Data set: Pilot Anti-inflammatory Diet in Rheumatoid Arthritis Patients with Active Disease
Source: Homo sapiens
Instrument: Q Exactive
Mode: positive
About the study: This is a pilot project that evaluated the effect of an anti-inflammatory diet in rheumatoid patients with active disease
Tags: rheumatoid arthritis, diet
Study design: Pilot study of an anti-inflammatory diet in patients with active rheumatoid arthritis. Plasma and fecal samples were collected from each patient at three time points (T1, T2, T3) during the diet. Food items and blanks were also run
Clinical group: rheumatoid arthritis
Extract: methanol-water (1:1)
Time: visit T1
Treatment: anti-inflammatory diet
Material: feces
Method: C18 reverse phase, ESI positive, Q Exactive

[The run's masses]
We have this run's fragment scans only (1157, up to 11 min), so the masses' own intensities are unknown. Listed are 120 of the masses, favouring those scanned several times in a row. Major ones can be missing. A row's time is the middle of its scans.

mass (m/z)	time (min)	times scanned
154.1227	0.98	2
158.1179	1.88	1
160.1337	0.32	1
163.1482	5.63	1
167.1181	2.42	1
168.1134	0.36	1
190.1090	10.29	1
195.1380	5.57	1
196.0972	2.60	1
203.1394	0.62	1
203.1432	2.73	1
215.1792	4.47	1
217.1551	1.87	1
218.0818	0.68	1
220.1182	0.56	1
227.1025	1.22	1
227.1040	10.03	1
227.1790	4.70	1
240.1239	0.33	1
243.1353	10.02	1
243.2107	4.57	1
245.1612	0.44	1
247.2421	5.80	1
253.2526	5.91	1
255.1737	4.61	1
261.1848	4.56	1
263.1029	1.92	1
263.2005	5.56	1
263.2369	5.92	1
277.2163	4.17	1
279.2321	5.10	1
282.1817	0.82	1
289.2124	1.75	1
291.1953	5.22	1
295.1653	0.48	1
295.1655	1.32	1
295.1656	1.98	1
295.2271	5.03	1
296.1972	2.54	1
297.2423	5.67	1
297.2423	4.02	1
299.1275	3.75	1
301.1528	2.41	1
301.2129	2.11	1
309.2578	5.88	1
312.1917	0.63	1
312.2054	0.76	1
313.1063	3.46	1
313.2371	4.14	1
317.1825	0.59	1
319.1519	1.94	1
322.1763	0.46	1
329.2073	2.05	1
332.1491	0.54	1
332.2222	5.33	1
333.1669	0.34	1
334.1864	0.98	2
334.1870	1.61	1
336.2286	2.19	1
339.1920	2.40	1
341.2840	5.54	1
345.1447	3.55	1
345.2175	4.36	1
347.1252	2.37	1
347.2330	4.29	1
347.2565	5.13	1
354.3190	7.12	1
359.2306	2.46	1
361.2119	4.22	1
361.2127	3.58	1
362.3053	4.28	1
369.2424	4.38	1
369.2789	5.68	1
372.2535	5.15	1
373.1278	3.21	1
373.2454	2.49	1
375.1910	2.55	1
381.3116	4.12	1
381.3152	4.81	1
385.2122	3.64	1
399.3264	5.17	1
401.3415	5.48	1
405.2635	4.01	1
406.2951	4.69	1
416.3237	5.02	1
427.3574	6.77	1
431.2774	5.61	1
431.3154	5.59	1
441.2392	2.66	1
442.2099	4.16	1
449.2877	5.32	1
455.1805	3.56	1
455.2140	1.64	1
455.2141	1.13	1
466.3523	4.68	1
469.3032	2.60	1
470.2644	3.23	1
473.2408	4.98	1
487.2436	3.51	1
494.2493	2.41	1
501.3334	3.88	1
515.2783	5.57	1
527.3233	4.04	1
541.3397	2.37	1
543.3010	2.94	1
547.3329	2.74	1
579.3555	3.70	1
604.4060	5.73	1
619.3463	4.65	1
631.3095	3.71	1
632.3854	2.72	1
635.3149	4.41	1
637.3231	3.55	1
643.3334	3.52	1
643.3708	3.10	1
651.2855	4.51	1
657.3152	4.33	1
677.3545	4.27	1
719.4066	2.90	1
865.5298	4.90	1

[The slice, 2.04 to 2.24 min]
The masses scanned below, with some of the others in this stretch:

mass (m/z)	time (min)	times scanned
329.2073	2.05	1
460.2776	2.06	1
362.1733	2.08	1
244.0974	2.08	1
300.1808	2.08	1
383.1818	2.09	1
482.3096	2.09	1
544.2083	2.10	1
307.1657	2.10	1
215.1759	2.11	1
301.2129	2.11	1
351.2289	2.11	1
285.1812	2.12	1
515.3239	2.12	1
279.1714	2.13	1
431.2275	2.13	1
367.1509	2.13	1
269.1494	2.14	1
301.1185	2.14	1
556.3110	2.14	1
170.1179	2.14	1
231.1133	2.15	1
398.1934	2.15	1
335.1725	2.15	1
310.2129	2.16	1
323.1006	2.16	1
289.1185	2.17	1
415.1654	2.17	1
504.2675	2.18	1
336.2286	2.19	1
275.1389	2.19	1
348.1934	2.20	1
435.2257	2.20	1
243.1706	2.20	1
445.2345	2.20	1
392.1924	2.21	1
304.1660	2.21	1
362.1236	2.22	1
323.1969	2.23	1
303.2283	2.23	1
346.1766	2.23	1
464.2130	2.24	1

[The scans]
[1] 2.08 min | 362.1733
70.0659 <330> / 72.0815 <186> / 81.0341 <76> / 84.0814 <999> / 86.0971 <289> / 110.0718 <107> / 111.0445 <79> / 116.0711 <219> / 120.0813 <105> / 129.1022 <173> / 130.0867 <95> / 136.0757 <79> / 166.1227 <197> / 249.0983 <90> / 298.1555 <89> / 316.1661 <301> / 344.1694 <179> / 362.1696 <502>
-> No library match. Formula: undetermined. Small ions: 130.0867 C6H12NO2+, 120.0813 C8H10N+, 116.0711 C5H10NO2+, 111.0445 C6H7O2+, 86.0971 C5H12N+, 84.0814 C5H10N+, 81.0341 C5H5O+, 72.0815 C4H10N+, 70.0659 C4H8N+. Commonly read as 86.0971 (leucine or isoleucine immonium), 84.0814 (lysine or pipecolate immonium), 70.0659 (proline immonium), though other structures fit.

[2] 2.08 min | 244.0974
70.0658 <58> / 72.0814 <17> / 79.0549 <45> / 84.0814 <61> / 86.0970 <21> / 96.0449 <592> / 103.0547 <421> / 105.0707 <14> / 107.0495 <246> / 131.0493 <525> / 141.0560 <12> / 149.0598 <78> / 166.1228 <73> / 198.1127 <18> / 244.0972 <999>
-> Ion formula C14H14NO3+; adduct and structure open. Estimated probability 0.94.
Peak formulas, by exact mass:
244.0972 = precursor
149.0598 = C9H9O2+
131.0493 = C9H7O+
107.0495 = C7H7O+
103.0547 = C8H7+
96.0449 = C5H6NO+
79.0549 = C6H7+
70.0658 = C4H8N+

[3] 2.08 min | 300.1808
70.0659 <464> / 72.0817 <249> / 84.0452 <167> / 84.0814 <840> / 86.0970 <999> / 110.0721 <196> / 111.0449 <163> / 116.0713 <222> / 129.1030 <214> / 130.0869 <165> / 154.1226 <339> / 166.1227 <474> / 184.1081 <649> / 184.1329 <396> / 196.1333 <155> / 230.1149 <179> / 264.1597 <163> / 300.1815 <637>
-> Tentative composition C15H26NO5+. Estimated probability 0.55.
Peak formulas, by exact mass:
300.1815 = precursor
264.1597 = C15H22NO3+
196.1333 = C11H18NO2+
184.1329 = C10H18NO2+
166.1227 = C10H16NO+
154.1226 = C9H16NO+
130.0869 = C6H12NO2+
116.0713 = C5H10NO2+
111.0449 = C6H7O2+
86.0970 = C5H12N+
84.0814 = C5H10N+
84.0452 = C4H6NO+
72.0817 = C4H10N+
70.0659 = C4H8N+

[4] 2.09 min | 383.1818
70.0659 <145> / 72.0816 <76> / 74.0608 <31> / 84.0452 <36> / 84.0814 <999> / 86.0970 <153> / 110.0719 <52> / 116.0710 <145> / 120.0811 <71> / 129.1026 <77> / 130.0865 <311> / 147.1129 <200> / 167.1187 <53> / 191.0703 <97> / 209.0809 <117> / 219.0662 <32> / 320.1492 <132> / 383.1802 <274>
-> C18H27N2O7+; most likely C18H26N2O7 as [M+H]+. No structure assigned. Estimated probability 0.71.
Peak formulas, by exact mass:
383.1802 = precursor
320.1492 = C17H22NO5+
209.0809 = C11H13O4+
191.0703 = C11H11O3+
167.1187 = C9H15N2O+
147.1129 = C6H15N2O2+
130.0865 = C6H12NO2+
129.1026 = C6H13N2O+
120.0811 = C8H10N+
116.0710 = C5H10NO2+
86.0970 = C5H12N+
84.0814 = C5H10N+
72.0816 = C4H10N+
70.0659 = C4H8N+

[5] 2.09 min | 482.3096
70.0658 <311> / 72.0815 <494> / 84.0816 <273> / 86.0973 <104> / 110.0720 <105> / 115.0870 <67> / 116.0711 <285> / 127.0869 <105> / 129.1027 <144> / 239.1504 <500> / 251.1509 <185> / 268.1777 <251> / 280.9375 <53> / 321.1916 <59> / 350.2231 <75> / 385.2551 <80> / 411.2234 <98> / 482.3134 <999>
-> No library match. Formula: undetermined. Small ions: 129.1027 C6H13N2O+, 127.0869 C6H11N2O+, 116.0711 C5H10NO2+, 115.0870 C5H11N2O+, 86.0973 C5H12N+, 84.0816 C5H10N+, 72.0815 C4H10N+, 70.0658 C4H8N+. Commonly read as 86.0973 (leucine or isoleucine immonium), 84.0816 (lysine or pipecolate immonium), 70.0658 (proline immonium), though other structures fit.

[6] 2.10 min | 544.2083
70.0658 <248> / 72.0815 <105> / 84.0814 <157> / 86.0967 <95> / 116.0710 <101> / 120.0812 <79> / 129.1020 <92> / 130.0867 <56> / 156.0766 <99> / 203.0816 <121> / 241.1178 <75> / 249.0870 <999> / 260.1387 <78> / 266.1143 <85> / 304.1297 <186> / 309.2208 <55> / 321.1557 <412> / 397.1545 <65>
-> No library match. Formula: undetermined. Small ions: 156.0766 C6H10N3O2+, 130.0867 C6H12NO2+, 120.0812 C8H10N+, 116.0710 C5H10NO2+, 86.0967 C5H12N+, 84.0814 C5H10N+, 72.0815 C4H10N+, 70.0658 C4H8N+. Commonly read as 84.0814 (lysine or pipecolate immonium), 70.0658 (proline immonium), though other structures fit.

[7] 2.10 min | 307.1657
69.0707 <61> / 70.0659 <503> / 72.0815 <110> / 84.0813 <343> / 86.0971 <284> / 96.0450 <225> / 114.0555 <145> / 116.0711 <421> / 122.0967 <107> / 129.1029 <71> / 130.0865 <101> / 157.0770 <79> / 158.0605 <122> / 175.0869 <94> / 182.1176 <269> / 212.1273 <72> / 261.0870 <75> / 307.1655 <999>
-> C16H23N2O4+; most likely C16H22N2O4 as [M+H]+. No structure assigned. This scan alone may not settle the call. Estimated probability 0.81.
Peak formulas, by exact mass:
307.1655 = precursor
182.1176 = C10H16NO2+
175.0869 = C10H11N2O+
158.0605 = C10H8NO+
157.0770 = C10H9N2+
130.0865 = C6H12NO2+
129.1029 = C6H13N2O+
122.0967 = C8H12N+
116.0711 = C5H10NO2+
114.0555 = C5H8NO2+
96.0450 = C5H6NO+
86.0971 = C5H12N+
84.0813 = C5H10N+
72.0815 = C4H10N+
70.0659 = C4H8N+
69.0707 = C5H9+

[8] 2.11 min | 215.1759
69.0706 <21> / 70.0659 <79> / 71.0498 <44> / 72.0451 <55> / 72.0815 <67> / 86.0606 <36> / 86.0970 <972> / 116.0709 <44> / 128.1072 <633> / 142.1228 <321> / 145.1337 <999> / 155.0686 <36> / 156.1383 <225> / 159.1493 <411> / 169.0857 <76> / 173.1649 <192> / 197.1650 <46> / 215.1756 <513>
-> Level 3: related to the [M+H]+ ion of a known compound, CCC(=O)NCCCCCNC(C)=O, with +CH2 (+14.0157 Da). 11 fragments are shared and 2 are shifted. So [M+H]+ of C11H22N2O2. Suggests one more CH2 (methylated form or homolog). Treat the relationship as a lead only.
Peak formulas, by exact mass:
215.1756 = precursor
197.1650 = C11H21N2O+
173.1649 = C9H21N2O+
159.1493 = C8H19N2O+
156.1383 = C9H18NO+
145.1337 = C7H17N2O+
142.1228 = C8H16NO+
128.1072 = C7H14NO+
116.0709 = C5H10NO2+
86.0970 = C5H12N+
86.0606 = C4H8NO+
72.0815 = C4H10N+
72.0451 = C3H6NO+
71.0498 = C4H7O+
70.0659 = C4H8N+
69.0706 = C5H9+

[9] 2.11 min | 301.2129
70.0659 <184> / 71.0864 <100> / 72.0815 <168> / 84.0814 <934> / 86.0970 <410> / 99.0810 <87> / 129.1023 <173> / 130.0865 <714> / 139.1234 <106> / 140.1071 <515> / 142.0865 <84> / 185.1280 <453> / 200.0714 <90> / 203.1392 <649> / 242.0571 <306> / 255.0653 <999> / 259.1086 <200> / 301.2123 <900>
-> C15H29N2O4+; most likely C15H28N2O4 as [M+H]+. No structure assigned. Estimated probability 0.74.
Peak formulas, by exact mass:
301.2123 = precursor
203.1392 = C9H19N2O3+
185.1280 = C9H17N2O2+
142.0865 = C7H12NO2+
140.1071 = C8H14NO+
139.1234 = C8H15N2+
130.0865 = C6H12NO2+
129.1023 = C6H13N2O+
99.0810 = C6H11O+
86.0970 = C5H12N+
84.0814 = C5H10N+
72.0815 = C4H10N+
71.0864 = C5H11+
70.0659 = C4H8N+
Structure candidates for C15H28N2O4 [M+H]+, most likely first:
CCCCCC(=O)NC(CCCCNC(=O)CC)C(=O)O (in silico), p=9%
CCCCCC(=O)NCCCCC(NC(=O)CC)C(=O)O (in silico), p=3%
not listed, p=88%

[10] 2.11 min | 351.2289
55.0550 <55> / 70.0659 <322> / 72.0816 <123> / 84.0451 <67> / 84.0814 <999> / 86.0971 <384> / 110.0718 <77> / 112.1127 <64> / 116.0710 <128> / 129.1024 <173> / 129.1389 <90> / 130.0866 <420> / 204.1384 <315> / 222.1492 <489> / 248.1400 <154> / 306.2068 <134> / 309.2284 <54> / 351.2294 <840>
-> C19H31N2O4+; most likely C19H30N2O4 as [M+H]+. No structure assigned. Estimated probability 0.74.
Peak formulas, by exact mass:
351.2294 = precursor
306.2068 = C18H28NO3+
222.1492 = C13H20NO2+
204.1384 = C13H18NO+
130.0866 = C6H12NO2+
129.1389 = C7H17N2+
129.1024 = C6H13N2O+
116.0710 = C5H10NO2+
112.1127 = C7H14N+
86.0971 = C5H12N+
84.0814 = C5H10N+
84.0451 = C4H6NO+
72.0816 = C4H10N+
70.0659 = C4H8N+
55.0550 = C4H7+

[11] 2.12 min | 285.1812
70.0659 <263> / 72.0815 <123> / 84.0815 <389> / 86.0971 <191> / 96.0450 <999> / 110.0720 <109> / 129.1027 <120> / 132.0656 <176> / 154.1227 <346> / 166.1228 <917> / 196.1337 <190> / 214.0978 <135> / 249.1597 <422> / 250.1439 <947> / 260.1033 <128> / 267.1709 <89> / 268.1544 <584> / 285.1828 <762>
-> Ion formula C14H25N2O4+; adduct and structure open. Estimated probability 0.95.
Peak formulas, by exact mass:
285.1828 = precursor
268.1544 = C14H22NO4+
267.1709 = C14H23N2O3+
250.1439 = C14H20NO3+
249.1597 = C14H21N2O2+
196.1337 = C11H18NO2+
166.1228 = C10H16NO+
154.1227 = C9H16NO+
132.0656 = C5H10NO3+
129.1027 = C6H13N2O+
96.0450 = C5H6NO+
86.0971 = C5H12N+
84.0815 = C5H10N+
72.0815 = C4H10N+
70.0659 = C4H8N+

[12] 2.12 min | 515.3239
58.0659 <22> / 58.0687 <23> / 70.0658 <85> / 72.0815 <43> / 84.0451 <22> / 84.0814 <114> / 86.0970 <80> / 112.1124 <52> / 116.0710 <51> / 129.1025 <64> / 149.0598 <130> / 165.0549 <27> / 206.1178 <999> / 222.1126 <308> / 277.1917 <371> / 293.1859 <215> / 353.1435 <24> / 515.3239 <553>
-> C28H43N4O5+; most likely C28H42N4O5 as [M+H]+. No structure assigned. Estimated probability 0.98.
Peak formulas, by exact mass:
515.3239 = precursor
293.1859 = C16H25N2O3+
277.1917 = C16H25N2O2+
222.1126 = C12H16NO3+
206.1178 = C12H16NO2+
149.0598 = C9H9O2+
129.1025 = C6H13N2O+
116.0710 = C5H10NO2+
112.1124 = C7H14N+
86.0970 = C5H12N+
84.0814 = C5H10N+
72.0815 = C4H10N+
70.0658 = C4H8N+
Structure candidates for C28H42N4O5 [M+H]+, most likely first:
NCCCN(CCCCNCCCNC(=O)CCc1cccc(O)c1)C(=O)CCc1ccc(O)c(O)c1 (in silico), p=7%
O=C(CCc1ccc(O)cc1)NCCCNCCCCNCCCNC(=O)CCc1ccc(O)c(O)c1 (in silico), p=6%
NCCCN(CCCCNCCCNC(=O)CCc1ccc(O)cc1)C(=O)CCc1ccc(O)c(O)c1 (in silico), p=4%
not listed, p=83%

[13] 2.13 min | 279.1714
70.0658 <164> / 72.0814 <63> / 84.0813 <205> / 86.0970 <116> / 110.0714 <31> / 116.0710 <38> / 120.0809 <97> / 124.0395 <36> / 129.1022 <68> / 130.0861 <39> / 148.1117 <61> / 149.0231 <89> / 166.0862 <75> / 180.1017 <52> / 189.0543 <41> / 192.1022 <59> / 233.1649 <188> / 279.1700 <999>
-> Tentative composition C15H23N2O3+. Estimated probability 0.57.
Peak formulas, by exact mass:
279.1700 = precursor
233.1649 = C14H21N2O+
192.1022 = C11H14NO2+
180.1017 = C10H14NO2+
166.0862 = C9H12NO2+
149.0231 = C8H5O3+
148.1117 = C10H14N+
130.0861 = C6H12NO2+
129.1022 = C6H13N2O+
124.0395 = C6H6NO2+
120.0809 = C8H10N+
116.0710 = C5H10NO2+
86.0970 = C5H12N+
84.0813 = C5H10N+
72.0814 = C4H10N+
70.0658 = C4H8N+

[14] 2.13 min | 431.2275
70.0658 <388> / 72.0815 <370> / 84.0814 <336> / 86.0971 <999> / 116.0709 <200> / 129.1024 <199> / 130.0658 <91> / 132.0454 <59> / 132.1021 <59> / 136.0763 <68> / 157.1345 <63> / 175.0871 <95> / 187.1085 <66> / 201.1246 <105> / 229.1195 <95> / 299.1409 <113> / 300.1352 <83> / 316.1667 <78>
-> Tentative composition C20H32N4NaO5+. Another ion of the same compound would help confirm this. Estimated probability 0.56.
Peak formulas, by exact mass:
316.1667 = C17H22N3O3+
299.1409 = C17H19N2O3+
187.1085 = C8H15N2O3+
175.0871 = C10H11N2O+
157.1345 = C8H17N2O+
136.0763 = C8H10NO+
132.1021 = C6H14NO2+
132.0454 = C8H6NO+
130.0658 = C9H8N+
129.1024 = C6H13N2O+
116.0709 = C5H10NO2+
86.0971 = C5H12N+
84.0814 = C5H10N+
72.0815 = C4H10N+
70.0658 = C4H8N+

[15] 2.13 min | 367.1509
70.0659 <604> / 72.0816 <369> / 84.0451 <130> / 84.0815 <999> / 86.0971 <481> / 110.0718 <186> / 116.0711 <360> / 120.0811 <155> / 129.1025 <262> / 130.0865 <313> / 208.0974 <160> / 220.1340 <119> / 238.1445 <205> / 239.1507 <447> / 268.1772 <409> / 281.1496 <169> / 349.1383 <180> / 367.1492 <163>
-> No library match. Ranked ion formulas (unconfirmed): C17H23N2O7+, score 0.25. Small ions: 130.0865 C6H12NO2+, 129.1025 C6H13N2O+, 120.0811 C8H10N+, 116.0711 C5H10NO2+, 86.0971 C5H12N+, 84.0815 C5H10N+, 84.0451 C4H6NO+, 72.0816 C4H10N+, 70.0659 C4H8N+. Commonly read as 120.0811 (phenylalanine immonium), 86.0971 (leucine or isoleucine immonium), 84.0815 (lysine or pipecolate immonium), though other structures fit.

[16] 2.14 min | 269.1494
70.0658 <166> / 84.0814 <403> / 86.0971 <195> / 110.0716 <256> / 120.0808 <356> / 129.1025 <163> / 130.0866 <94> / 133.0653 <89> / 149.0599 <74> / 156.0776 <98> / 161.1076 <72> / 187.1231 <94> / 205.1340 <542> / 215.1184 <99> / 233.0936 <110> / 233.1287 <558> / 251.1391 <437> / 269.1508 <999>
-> C13H21N2O4+; most likely C13H20N2O4 as [M+H]+. No structure assigned. Estimated probability 0.72.
Peak formulas, by exact mass:
269.1508 = precursor
251.1391 = C13H19N2O3+
233.1287 = C13H17N2O2+
215.1184 = C13H15N2O+
205.1340 = C12H17N2O+
187.1231 = C12H15N2+
161.1076 = C10H13N2+
149.0599 = C9H9O2+
133.0653 = C9H9O+
130.0866 = C6H12NO2+
129.1025 = C6H13N2O+
120.0808 = C8H10N+
86.0971 = C5H12N+
84.0814 = C5H10N+
70.0658 = C4H8N+

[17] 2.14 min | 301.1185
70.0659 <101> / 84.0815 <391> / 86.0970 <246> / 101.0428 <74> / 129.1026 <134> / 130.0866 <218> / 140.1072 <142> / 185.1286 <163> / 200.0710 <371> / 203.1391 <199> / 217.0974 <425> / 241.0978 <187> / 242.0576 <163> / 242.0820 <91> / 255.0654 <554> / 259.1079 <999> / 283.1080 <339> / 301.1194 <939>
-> C16H17N2O4+; most likely C16H16N2O4 as [M+H]+. No structure assigned. Estimated probability 0.89.
Peak formulas, by exact mass:
301.1194 = precursor
283.1080 = C16H15N2O3+
259.1079 = C14H15N2O3+
255.0654 = C15H11O4+
242.0820 = C14H12NO3+
242.0576 = C14H10O4+•
241.0978 = C14H13N2O2+
217.0974 = C12H13N2O2+
200.0710 = C12H10NO2+
130.0866 = C6H12NO2+
84.0815 = C5H10N+
70.0659 = C4H8N+
Structure candidates for C16H16N2O4 [M+H]+, most likely first:
CC(=O)Nc1ccc(O)c(-c2cc(NC(C)=O)ccc2O)c1, p=27%
CC(=O)Nc1cc(-c2ccc(O)c(NC(C)=O)c2)ccc1O, p=15%
CC(=O)c1ccc(O)c(-c2cc(C(C)=O)c(N)c(N)c2O)c1, p=5%
not listed, p=53%

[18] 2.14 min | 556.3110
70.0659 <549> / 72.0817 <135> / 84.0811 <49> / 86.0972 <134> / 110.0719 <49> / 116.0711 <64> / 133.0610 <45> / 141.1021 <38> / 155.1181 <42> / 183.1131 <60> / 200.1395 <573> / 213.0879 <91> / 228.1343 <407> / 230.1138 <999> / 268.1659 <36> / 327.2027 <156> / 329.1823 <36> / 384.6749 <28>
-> C24H42N7O8+; most likely C24H41N7O8 as [M+H]+. No structure assigned. Estimated probability 0.96.
Peak formulas, by exact mass:
230.1138 = C9H16N3O4+
228.1343 = C10H18N3O3+
200.1395 = C9H18N3O2+
183.1131 = C9H15N2O2+
155.1181 = C8H15N2O+
133.0610 = C4H9N2O3+
116.0711 = C5H10NO2+
110.0719 = C5H8N3+
86.0972 = C5H12N+
84.0811 = C5H10N+
72.0817 = C4H10N+
70.0659 = C4H8N+
Structure candidates for C24H41N7O8 [M+H]+, most likely first:
CCC(C)C(NC(=O)C(N)CC(N)=O)C(=O)NC(C(=O)N1CCCC1C(=O)NC(CC(N)=O)C(=O)O)C(C)C (in silico), p=12%
CC(C)CC(NC(=O)C(N)CC(N)=O)C(=O)NC(C(=O)N1CCCC1C(=O)NC(CC(N)=O)C(=O)O)C(C)C (in silico), p=3%
not listed, p=85%

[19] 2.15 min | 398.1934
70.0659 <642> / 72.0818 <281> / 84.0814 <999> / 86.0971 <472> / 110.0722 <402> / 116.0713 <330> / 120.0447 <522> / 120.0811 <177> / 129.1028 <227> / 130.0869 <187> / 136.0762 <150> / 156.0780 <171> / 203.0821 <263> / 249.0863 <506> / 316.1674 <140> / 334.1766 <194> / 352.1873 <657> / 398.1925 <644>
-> Tentative composition C18H28N3O7+. Estimated probability 0.72.
Peak formulas, by exact mass:
398.1925 = precursor
352.1873 = C17H26N3O5+
334.1766 = C17H24N3O4+
316.1674 = C17H22N3O3+
203.0821 = C11H11N2O2+
156.0780 = C6H10N3O2+
136.0762 = C8H10NO+
130.0869 = C6H12NO2+
129.1028 = C6H13N2O+
120.0811 = C8H10N+
120.0447 = C7H6NO+
116.0713 = C5H10NO2+
110.0722 = C5H8N3+
86.0971 = C5H12N+
84.0814 = C5H10N+
72.0818 = C4H10N+
70.0659 = C4H8N+

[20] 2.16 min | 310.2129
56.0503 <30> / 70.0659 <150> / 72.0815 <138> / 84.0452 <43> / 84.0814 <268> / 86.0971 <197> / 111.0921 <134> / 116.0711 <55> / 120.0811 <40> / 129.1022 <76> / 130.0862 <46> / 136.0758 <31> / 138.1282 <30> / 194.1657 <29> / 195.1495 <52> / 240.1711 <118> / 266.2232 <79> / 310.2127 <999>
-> Tentative composition C16H28N3O3+. Estimated probability 0.60.
Peak formulas, by exact mass:
310.2127 = precursor
266.2232 = C15H28N3O+
240.1711 = C12H22N3O2+
195.1495 = C11H19N2O+
194.1657 = C11H20N3+
138.1282 = C9H16N+
136.0758 = C8H10NO+
130.0862 = C6H12NO2+
129.1022 = C6H13N2O+
120.0811 = C8H10N+
116.0711 = C5H10NO2+
111.0921 = C6H11N2+
86.0971 = C5H12N+
84.0814 = C5H10N+
84.0452 = C4H6NO+
72.0815 = C4H10N+
70.0659 = C4H8N+
56.0503 = C3H6N+

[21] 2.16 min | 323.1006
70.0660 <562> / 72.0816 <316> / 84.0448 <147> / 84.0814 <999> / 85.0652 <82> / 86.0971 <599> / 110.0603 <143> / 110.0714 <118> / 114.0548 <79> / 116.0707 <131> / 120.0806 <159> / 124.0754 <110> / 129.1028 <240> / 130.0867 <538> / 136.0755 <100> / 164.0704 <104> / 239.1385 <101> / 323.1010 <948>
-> Comes out with scan 17, and together they fit one molecule, C16H16N2O4, as [M+H]+ there and [M+Na]+ here. That would make the ion C16H16N2NaO4+.
Peak formulas, by exact mass:
323.1010 = precursor
164.0704 = C9H10NO2+
136.0755 = C8H10NO+
130.0867 = C6H12NO2+
124.0754 = C7H10NO+
120.0806 = C8H10N+
116.0707 = C5H10NO2+
114.0548 = C5H8NO2+
110.0603 = C6H8NO+
85.0652 = C5H9O+
84.0814 = C5H10N+
84.0448 = C4H6NO+
72.0816 = C4H10N+
70.0660 = C4H8N+

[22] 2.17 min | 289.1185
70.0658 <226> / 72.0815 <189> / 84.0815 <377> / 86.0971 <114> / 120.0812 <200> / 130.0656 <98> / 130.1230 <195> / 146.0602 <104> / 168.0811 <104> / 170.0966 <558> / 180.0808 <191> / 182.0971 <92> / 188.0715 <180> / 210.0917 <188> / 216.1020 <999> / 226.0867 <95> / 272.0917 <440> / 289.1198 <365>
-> Ion formula C15H17N2O4+; adduct and structure open. Estimated probability 0.92.
Peak formulas, by exact mass:
289.1198 = precursor
272.0917 = C15H14NO4+
226.0867 = C14H12NO2+
216.1020 = C13H14NO2+
210.0917 = C14H12NO+
188.0715 = C11H10NO2+
182.0971 = C13H12N+
180.0808 = C13H10N+
170.0966 = C12H12N+
168.0811 = C12H10N+
146.0602 = C9H8NO+
130.0656 = C9H8N+
120.0812 = C8H10N+
86.0971 = C5H12N+
84.0815 = C5H10N+
72.0815 = C4H10N+
70.0658 = C4H8N+

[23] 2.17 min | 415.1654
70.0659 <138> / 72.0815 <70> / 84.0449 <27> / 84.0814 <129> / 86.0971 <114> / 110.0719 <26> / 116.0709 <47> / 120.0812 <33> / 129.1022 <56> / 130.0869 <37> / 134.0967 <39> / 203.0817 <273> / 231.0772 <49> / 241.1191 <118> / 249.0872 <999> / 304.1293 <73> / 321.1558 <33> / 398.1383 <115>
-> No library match. Ranked ion formulas (unconfirmed): C25H23N2O4+, score 0.61; C17H27N4O6S+, score 0.39. If C25H23N2O4+: fragments: 398.1383 C25H20NO4+, 249.0872 C12H13N2O4+, 231.0772 C12H11N2O3+, 203.0817 C11H11N2O2+, 129.1022 C6H13N2O+, 116.0709 C5H10NO2+, 86.0971 C5H12N+, 84.0814 C5H10N+, 72.0815 C4H10N+, 70.0659 C4H8N+. Mass differences fit NH3 to 398.1383.

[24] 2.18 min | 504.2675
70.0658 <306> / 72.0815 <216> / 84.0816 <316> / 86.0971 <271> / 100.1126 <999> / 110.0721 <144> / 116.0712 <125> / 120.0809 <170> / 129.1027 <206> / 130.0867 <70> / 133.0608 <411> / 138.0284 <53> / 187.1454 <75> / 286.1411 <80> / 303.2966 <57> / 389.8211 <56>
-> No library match. Formula: undetermined. Small ions: 130.0867 C6H12NO2+, 129.1027 C6H13N2O+, 120.0809 C8H10N+, 116.0712 C5H10NO2+, 100.1126 C6H14N+, 86.0971 C5H12N+, 84.0816 C5H10N+, 72.0815 C4H10N+, 70.0658 C4H8N+. Commonly read as 120.0809 (phenylalanine immonium), 86.0971 (leucine or isoleucine immonium), 84.0816 (lysine or pipecolate immonium), though other structures fit.

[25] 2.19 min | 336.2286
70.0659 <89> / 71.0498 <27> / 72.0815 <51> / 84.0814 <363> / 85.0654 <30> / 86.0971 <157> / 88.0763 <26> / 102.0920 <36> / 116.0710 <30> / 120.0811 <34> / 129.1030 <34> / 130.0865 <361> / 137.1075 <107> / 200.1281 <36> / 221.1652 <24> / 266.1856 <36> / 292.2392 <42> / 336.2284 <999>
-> Best formula C18H29N3O3 as [M+H]+; not identified further.
Peak formulas, by exact mass:
336.2284 = precursor
292.2392 = C17H30N3O+
221.1652 = C13H21N2O+
200.1281 = C10H18NO3+
137.1075 = C8H13N2+
130.0865 = C6H12NO2+
129.1030 = C6H13N2O+
120.0811 = C8H10N+
116.0710 = C5H10NO2+
102.0920 = C5H12NO+
88.0763 = C4H10NO+
86.0971 = C5H12N+
85.0654 = C5H9O+
84.0814 = C5H10N+
72.0815 = C4H10N+
71.0498 = C4H7O+
70.0659 = C4H8N+

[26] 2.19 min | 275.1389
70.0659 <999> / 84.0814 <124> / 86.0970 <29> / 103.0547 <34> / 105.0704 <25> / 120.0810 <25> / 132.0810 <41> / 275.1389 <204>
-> Ion formula C15H19N2O3+; adduct and structure open. Estimated probability 1.00.
Peak formulas, by exact mass:
275.1389 = precursor
132.0810 = C9H10N+
84.0814 = C5H10N+
70.0659 = C4H8N+

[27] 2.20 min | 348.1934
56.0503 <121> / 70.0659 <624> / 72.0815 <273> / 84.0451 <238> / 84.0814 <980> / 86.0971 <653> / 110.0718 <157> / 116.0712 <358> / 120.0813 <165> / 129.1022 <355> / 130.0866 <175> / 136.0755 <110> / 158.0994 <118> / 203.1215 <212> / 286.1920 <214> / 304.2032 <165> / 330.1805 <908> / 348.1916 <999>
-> Ion formula C18H26N3O4+; adduct and structure open. Estimated probability 0.98.
Peak formulas, by exact mass:
348.1916 = precursor
330.1805 = C18H24N3O3+
304.2032 = C17H26N3O2+
286.1920 = C17H24N3O+
136.0755 = C8H10NO+
130.0866 = C6H12NO2+
129.1022 = C6H13N2O+
120.0813 = C8H10N+
116.0712 = C5H10NO2+
110.0718 = C5H8N3+
86.0971 = C5H12N+
84.0814 = C5H10N+
84.0451 = C4H6NO+
72.0815 = C4H10N+
70.0659 = C4H8N+
56.0503 = C3H6N+

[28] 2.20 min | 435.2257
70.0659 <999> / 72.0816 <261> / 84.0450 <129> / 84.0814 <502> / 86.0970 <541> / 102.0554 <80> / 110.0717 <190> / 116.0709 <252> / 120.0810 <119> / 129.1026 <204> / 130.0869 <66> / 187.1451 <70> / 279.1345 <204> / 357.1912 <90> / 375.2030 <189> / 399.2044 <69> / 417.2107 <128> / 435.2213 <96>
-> C21H31N4O6+; most likely C21H30N4O6 as [M+H]+. No structure assigned. Estimated probability 0.94.
Peak formulas, by exact mass:
435.2213 = precursor
399.2044 = C21H27N4O4+
375.2030 = C19H27N4O4+
279.1345 = C14H19N2O4+
187.1451 = C9H19N2O2+
130.0869 = C6H12NO2+
129.1026 = C6H13N2O+
120.0810 = C8H10N+
116.0709 = C5H10NO2+
110.0717 = C5H8N3+
102.0554 = C4H8NO2+
86.0970 = C5H12N+
84.0814 = C5H10N+
84.0450 = C4H6NO+
72.0816 = C4H10N+
70.0659 = C4H8N+

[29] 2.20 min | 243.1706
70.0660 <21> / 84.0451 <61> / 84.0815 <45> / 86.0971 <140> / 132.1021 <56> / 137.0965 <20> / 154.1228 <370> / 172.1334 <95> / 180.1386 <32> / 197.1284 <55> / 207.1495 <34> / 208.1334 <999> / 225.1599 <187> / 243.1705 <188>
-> C12H23N2O3+; most likely C12H22N2O3 as [M+H]+. No structure assigned. Estimated probability 0.78.
Peak formulas, by exact mass:
243.1705 = precursor
225.1599 = C12H21N2O2+
208.1334 = C12H18NO2+
197.1284 = C10H17N2O2+
172.1334 = C9H18NO2+
154.1228 = C9H16NO+
132.1021 = C6H14NO2+
86.0971 = C5H12N+
84.0815 = C5H10N+
84.0451 = C4H6NO+
Structure candidates for C12H22N2O3 [M+H]+, most likely first:
CC(N)C(=O)NCC1(CC(=O)O)CCCCC1, p=19%
2-[1-[(3-aminopropanoylamino)methyl]cyclohexyl]acetic acid, NCCC(=O)NCC1(CC(=O)O)CCCCC1, p=15%
not listed, p=66%

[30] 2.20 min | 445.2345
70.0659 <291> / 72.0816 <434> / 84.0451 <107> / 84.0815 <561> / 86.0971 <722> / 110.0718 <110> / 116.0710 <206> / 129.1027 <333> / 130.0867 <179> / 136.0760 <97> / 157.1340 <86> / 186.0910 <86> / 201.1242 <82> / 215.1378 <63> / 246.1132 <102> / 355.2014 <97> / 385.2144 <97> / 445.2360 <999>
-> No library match. Ranked ion formulas (unconfirmed): C24H33N2O6+, score 0.20. Mass differences fit C2H4O2 to 385.2144. Small ions: 157.1340 C8H17N2O+, 136.0760 C8H10NO+, 130.0867 C6H12NO2+, 129.1027 C6H13N2O+, 116.0710 C5H10NO2+, 86.0971 C5H12N+, 84.0815 C5H10N+, 84.0451 C4H6NO+, 72.0816 C4H10N+, 70.0659 C4H8N+. Commonly read as 86.0971 (leucine or isoleucine immonium), 84.0815 (lysine or pipecolate immonium), 70.0659 (proline immonium), though other structures fit.

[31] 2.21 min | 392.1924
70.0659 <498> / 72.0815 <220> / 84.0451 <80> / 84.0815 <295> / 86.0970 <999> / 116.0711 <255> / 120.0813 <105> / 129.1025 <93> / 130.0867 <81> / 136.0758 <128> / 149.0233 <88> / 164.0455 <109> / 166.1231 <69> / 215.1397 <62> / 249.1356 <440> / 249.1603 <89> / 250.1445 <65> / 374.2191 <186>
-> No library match. Ranked ion formulas (unconfirmed): C18H26N5O5+, score 0.08. Small ions: 166.1231 C10H16NO+, 130.0867 C6H12NO2+, 129.1025 C6H13N2O+, 120.0813 C8H10N+, 116.0711 C5H10NO2+, 86.0970 C5H12N+, 84.0815 C5H10N+, 84.0451 C4H6NO+, 72.0815 C4H10N+, 70.0659 C4H8N+. Commonly read as 86.0970 (leucine or isoleucine immonium), 84.0815 (lysine or pipecolate immonium), 70.0659 (proline immonium), though other structures fit.

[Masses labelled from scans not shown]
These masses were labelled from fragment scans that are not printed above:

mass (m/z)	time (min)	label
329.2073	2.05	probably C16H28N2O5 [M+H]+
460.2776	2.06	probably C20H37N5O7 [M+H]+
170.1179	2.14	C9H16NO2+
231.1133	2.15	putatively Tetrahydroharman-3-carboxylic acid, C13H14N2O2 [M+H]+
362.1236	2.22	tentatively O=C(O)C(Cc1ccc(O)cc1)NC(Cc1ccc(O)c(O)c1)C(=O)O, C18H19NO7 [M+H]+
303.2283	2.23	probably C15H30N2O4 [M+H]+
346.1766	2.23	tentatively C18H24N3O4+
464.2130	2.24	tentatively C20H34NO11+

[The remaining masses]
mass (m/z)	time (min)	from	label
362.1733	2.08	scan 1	unknown
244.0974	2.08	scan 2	C14H14NO3+
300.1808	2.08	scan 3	tentatively C15H26NO5+
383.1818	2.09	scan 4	probably C18H26N2O7 [M+H]+
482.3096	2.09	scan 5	unknown
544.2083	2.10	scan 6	unknown
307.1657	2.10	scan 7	probably C16H22N2O4 [M+H]+
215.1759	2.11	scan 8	probably C11H22N2O2 [M+H]+
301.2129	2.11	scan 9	probably C15H28N2O4 [M+H]+
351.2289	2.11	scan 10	probably C19H30N2O4 [M+H]+
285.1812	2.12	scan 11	C14H25N2O4+
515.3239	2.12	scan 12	probably C28H42N4O5 [M+H]+
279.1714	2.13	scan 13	tentatively C15H23N2O3+
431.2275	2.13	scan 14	tentatively C20H32N4NaO5+
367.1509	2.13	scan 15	unknown
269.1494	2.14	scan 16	probably C13H20N2O4 [M+H]+
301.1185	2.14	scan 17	probably C16H16N2O4 [M+H]+
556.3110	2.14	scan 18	probably C24H41N7O8 [M+H]+
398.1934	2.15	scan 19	tentatively C18H28N3O7+
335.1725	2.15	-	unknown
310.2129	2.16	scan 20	tentatively C16H28N3O3+
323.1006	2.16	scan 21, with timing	probably [M+Na]+ of the molecule that gives 301.1185 (C16H16N2O4)
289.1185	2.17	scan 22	C15H17N2O4+
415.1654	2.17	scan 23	unknown
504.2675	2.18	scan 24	unknown
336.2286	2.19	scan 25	probably C18H29N3O3 [M+H]+
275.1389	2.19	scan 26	C15H19N2O3+
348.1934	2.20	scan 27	C18H26N3O4+
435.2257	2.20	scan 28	probably C21H30N4O6 [M+H]+
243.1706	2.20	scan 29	probably C12H22N2O3 [M+H]+
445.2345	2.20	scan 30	unknown
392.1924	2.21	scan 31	unknown
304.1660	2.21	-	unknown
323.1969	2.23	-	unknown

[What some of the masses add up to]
- At 2.14 min, 2 masses probably come from one molecule, C16H16N2O4: 301.1185 [M+H]+ and 323.1006 [M+Na]+.